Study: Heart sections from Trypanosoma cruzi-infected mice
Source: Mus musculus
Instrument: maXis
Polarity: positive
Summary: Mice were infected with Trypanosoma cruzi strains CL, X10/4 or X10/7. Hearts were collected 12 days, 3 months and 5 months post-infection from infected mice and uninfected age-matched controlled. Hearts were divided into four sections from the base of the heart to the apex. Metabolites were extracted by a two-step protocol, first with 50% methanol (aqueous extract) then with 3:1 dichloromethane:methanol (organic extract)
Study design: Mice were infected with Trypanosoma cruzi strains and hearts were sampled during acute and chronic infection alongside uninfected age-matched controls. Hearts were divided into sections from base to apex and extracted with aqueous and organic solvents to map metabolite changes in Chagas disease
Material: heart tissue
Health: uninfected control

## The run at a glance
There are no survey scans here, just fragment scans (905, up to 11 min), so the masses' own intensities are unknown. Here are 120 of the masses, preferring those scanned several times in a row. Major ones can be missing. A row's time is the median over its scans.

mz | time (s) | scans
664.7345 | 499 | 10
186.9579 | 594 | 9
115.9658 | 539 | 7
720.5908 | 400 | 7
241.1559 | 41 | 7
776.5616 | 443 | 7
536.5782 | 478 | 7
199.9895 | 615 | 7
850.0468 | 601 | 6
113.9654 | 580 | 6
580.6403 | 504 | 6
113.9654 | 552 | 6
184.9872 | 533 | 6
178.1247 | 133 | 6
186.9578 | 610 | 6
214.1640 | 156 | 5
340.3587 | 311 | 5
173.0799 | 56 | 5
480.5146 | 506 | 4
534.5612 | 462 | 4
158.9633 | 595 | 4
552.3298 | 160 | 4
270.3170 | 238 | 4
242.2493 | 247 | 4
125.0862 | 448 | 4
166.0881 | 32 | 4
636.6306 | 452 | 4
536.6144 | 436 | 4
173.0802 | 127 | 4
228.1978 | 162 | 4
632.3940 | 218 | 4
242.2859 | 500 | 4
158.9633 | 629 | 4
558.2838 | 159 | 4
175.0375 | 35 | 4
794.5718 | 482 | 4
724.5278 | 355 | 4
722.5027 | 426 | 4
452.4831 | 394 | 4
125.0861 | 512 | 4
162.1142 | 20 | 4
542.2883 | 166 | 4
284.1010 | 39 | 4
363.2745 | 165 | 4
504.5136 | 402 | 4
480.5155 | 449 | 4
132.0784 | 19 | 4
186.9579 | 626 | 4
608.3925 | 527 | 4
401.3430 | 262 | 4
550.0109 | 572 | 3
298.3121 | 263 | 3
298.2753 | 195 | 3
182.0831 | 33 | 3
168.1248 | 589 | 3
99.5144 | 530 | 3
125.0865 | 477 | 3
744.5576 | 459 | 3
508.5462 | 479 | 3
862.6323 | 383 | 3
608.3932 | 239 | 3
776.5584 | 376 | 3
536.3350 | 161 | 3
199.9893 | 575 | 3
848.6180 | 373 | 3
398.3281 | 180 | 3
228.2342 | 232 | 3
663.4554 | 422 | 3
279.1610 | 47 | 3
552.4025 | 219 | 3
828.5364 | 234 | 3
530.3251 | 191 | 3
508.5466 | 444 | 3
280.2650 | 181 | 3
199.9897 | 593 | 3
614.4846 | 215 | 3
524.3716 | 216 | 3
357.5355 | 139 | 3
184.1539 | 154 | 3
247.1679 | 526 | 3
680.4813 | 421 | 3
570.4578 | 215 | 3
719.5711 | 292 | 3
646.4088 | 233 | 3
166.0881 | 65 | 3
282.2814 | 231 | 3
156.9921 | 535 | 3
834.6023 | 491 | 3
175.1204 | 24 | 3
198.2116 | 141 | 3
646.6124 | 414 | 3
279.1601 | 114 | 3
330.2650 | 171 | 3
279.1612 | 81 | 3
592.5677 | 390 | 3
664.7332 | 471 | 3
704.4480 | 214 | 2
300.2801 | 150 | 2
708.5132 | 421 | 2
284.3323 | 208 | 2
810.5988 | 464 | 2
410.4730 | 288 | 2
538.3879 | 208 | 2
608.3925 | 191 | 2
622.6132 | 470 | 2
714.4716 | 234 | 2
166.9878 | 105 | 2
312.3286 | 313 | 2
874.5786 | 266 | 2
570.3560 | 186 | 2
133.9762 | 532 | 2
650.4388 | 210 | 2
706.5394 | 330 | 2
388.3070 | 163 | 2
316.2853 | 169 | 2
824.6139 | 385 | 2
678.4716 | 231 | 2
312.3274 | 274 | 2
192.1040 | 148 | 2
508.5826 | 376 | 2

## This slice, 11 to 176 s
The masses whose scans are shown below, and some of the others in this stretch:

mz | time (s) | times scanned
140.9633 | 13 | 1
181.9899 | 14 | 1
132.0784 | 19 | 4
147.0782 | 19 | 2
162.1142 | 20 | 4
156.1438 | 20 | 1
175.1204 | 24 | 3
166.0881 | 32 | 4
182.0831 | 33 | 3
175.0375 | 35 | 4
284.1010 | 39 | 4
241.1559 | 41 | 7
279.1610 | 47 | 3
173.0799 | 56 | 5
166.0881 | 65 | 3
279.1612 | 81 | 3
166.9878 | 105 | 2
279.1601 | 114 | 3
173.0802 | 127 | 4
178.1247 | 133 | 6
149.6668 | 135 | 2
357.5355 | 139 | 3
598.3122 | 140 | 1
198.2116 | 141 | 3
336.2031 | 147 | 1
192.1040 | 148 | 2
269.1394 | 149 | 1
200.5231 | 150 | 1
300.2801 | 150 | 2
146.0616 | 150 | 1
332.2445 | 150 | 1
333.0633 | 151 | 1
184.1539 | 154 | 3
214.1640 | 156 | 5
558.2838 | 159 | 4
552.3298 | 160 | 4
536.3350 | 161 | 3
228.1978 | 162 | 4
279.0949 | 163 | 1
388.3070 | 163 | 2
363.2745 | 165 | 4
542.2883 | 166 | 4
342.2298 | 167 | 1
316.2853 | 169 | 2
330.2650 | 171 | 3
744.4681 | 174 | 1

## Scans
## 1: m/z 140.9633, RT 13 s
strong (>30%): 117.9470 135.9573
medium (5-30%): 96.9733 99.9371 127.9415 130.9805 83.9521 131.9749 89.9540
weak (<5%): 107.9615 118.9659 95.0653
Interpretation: Likely inorganic or metal-containing ion.

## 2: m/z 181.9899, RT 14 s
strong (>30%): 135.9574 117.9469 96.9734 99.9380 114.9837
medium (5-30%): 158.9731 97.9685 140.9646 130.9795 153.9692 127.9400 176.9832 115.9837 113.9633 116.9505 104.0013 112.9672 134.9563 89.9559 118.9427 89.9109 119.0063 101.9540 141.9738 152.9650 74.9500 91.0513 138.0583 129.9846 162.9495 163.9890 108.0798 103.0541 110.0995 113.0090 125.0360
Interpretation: Likely inorganic or metal-containing ion.

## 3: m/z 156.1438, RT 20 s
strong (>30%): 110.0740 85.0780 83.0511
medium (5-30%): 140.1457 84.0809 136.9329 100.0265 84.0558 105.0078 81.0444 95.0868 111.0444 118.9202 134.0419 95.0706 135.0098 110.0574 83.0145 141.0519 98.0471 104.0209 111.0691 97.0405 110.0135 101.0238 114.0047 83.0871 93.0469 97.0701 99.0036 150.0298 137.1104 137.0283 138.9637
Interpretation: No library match. No formula scored well.

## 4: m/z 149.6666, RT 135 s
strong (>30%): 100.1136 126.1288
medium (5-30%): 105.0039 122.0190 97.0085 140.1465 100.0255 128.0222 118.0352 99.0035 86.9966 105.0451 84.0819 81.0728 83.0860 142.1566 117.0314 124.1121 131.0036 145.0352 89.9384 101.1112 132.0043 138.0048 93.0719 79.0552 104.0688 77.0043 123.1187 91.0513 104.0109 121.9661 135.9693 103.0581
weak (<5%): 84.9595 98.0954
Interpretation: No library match. No formula scored well.

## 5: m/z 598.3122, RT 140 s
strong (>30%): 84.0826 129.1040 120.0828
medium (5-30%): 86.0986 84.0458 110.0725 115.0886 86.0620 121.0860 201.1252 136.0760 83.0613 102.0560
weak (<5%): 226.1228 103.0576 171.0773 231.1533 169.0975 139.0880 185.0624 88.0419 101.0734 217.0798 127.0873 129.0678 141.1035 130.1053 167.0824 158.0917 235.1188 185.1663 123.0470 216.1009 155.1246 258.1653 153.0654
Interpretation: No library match. No formula scored well. Low-mass fragments fit 129.1040 C6H13N2O+, 120.0828 C8H10N+, 115.0886 C5H11N2O+, 102.0560 C4H8NO2+, 86.0620 C4H8NO+, 84.0826 C5H10N+, 84.0458 C4H6NO+, 83.0613 C4H7N2+. Commonly read as 120.0828 (phenylalanine immonium), 84.0826 (lysine or pipecolate immonium), 84.0458 (glutamate or glutamine fragment), though other structures fit.

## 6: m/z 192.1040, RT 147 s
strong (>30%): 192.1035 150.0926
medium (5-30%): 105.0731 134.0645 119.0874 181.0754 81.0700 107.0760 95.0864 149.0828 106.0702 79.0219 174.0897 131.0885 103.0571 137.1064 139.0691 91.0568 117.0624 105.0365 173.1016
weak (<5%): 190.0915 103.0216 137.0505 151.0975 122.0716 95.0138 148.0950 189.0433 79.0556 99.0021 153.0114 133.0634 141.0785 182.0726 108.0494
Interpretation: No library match. No formula scored well. Low-mass fragments fit 119.0874 C9H11+, 95.0864 C7H11+, 95.0138 C5H3O2+, 81.0700 C6H9+, 79.0556 C6H7+.

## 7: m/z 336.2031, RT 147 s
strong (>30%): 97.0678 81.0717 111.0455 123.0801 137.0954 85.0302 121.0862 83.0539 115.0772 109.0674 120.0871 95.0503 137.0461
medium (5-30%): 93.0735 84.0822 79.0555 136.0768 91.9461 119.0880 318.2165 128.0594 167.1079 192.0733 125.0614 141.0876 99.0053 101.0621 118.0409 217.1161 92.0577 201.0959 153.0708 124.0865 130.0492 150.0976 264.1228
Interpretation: Tentative composition C15H30NO7+. The call may need more than this one scan.

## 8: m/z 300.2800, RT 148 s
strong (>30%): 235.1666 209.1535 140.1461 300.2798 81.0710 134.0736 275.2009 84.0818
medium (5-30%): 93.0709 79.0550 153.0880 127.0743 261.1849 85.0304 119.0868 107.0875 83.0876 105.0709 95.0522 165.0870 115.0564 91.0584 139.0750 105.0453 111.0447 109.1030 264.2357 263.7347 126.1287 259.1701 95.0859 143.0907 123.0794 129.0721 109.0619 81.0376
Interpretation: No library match. No formula scored well. Low-mass fragments fit 95.0859 C7H11+, 93.0709 C7H9+, 85.0304 C4H5O2+, 84.0818 C5H10N+, 81.0710 C6H9+, 79.0550 C6H7+. Commonly read as 84.0818 (lysine or pipecolate immonium), though other structures fit.

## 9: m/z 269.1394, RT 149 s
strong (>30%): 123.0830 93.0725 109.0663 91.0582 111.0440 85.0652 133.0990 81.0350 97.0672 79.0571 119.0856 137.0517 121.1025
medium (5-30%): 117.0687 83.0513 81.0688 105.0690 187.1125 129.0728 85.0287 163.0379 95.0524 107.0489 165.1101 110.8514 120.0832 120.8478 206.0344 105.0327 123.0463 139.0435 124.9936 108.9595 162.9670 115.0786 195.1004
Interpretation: Tentative composition C14H21O5+. A better scan would help confirm this. Some main peaks are unassigned, so the spectrum may be mixed.

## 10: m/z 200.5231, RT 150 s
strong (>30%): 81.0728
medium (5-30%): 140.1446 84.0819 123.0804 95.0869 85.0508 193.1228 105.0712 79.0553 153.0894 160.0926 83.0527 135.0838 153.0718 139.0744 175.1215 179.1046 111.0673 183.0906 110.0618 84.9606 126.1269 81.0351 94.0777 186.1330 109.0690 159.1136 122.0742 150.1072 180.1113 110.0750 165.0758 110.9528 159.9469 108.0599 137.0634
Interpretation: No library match. No formula scored well.

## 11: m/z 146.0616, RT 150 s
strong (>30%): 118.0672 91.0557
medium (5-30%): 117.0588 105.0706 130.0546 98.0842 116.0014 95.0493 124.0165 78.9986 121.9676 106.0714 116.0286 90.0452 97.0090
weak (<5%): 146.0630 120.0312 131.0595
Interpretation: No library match. No formula scored well. Neutral losses: CO to 118.0672. Low-mass fragments fit 118.0672 C8H8N+, 91.0557 C7H7+. Commonly read as 91.0557 (benzyl or tropylium), though other structures fit.

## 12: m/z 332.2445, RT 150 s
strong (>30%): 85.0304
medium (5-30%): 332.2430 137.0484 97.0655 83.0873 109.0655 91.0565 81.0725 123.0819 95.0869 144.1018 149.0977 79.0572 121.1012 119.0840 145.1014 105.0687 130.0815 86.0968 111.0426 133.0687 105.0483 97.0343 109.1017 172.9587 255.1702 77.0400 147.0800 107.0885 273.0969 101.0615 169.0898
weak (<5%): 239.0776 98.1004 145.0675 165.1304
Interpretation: Ion formula C17H34NO5+; adduct and structure open. A better scan would help confirm this.

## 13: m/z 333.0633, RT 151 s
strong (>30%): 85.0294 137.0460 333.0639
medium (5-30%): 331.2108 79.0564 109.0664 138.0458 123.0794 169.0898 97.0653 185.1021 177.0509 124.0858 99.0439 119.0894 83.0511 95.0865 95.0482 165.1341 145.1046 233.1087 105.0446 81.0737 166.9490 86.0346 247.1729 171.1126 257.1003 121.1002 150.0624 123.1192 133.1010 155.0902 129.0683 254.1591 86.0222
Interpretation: Tentatively Sulfadimethoxine, COc1cc(NS(=O)(=O)c2ccc(N)cc2)nc(OC)n1 (C12H14N4O4S, [M+Na]+). Likely class: Benzene and substituted derivatives. This ion alone may not settle the call.
Peak assignments: 85.0294 C4H5O2+ | 86.0222 CH5NNaO2+ | 95.0482 C4H8NaO+ | 95.0865 C7H11+ | 97.0653 C6H9O+ | 109.0664 C7H9O+ | 177.0509 C9H9N2S+ | 333.0639 C12H14N4NaO4S+ precursor

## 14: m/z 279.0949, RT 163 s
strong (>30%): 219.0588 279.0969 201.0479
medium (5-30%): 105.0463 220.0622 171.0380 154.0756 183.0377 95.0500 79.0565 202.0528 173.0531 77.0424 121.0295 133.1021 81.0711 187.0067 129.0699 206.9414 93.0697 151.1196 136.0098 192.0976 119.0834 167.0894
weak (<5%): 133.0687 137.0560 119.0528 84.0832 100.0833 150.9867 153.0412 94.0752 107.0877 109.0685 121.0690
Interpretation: [M+H]+ of C18H15OP: Triphenylphosphine oxide, O=P(c1ccccc1)(c1ccccc1)c1ccccc1.

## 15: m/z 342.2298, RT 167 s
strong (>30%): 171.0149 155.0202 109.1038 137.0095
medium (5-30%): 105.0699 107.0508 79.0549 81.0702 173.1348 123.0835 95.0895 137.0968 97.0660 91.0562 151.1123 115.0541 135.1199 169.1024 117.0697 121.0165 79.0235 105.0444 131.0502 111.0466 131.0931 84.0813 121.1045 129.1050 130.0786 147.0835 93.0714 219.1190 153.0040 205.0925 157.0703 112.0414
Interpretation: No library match. No formula scored well. Low-mass fragments fit 112.0414 C5H6NO2+, 107.0508 C7H7O+, 93.0714 C7H9+, 91.0562 C7H7+, 84.0813 C5H10N+, 81.0702 C6H9+, 79.0549 C6H7+. Commonly read as 91.0562 (benzyl or tropylium), though other structures fit.

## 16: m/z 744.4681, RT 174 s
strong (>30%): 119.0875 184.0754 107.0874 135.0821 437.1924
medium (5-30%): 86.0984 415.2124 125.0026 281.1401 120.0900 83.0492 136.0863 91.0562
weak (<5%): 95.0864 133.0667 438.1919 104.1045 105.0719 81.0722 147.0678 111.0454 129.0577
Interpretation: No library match. No formula scored well. Low-mass fragments fit 119.0875 C9H11+, 107.0874 C8H11+, 91.0562 C7H7+, 86.0984 C5H12N+.

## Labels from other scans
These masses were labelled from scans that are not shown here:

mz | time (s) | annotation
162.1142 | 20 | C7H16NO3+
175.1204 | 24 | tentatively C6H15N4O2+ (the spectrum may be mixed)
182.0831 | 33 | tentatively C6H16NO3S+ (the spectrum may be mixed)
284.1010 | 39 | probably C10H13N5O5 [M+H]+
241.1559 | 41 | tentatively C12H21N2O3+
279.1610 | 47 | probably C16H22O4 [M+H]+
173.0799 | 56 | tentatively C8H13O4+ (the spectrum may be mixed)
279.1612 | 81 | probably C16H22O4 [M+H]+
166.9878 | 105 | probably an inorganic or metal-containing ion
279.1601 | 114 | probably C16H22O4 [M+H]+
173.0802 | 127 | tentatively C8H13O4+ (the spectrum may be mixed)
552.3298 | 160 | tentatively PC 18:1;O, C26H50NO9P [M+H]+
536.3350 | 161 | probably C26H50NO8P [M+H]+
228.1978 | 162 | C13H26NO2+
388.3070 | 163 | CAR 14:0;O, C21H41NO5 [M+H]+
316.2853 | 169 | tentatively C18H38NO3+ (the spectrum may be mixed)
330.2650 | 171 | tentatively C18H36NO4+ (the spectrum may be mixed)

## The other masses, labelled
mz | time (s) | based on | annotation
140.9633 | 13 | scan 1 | probably an inorganic or metal-containing ion
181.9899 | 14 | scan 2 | probably an inorganic or metal-containing ion
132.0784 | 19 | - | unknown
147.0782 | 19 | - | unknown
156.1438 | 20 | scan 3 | unknown
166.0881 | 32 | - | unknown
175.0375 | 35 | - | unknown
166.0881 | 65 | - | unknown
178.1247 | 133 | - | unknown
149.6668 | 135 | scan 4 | unknown
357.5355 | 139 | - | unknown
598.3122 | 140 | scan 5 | unknown
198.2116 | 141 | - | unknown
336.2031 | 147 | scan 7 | tentatively C15H30NO7+
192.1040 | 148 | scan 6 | unknown
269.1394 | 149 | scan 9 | tentatively C14H21O5+ (the spectrum may be mixed)
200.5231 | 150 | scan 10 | unknown
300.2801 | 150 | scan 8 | unknown
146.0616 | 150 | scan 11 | unknown
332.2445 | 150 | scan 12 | probably C17H34NO5+
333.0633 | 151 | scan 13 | tentatively Sulfadimethoxine, C12H14N4O4S [M+Na]+, often an added standard
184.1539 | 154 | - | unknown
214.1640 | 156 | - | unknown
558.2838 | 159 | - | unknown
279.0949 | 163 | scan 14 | likely Triphenylphosphine oxide, C18H15OP [M+H]+, usually a lab contaminant
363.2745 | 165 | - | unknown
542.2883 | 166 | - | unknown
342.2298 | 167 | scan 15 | unknown
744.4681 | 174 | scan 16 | unknown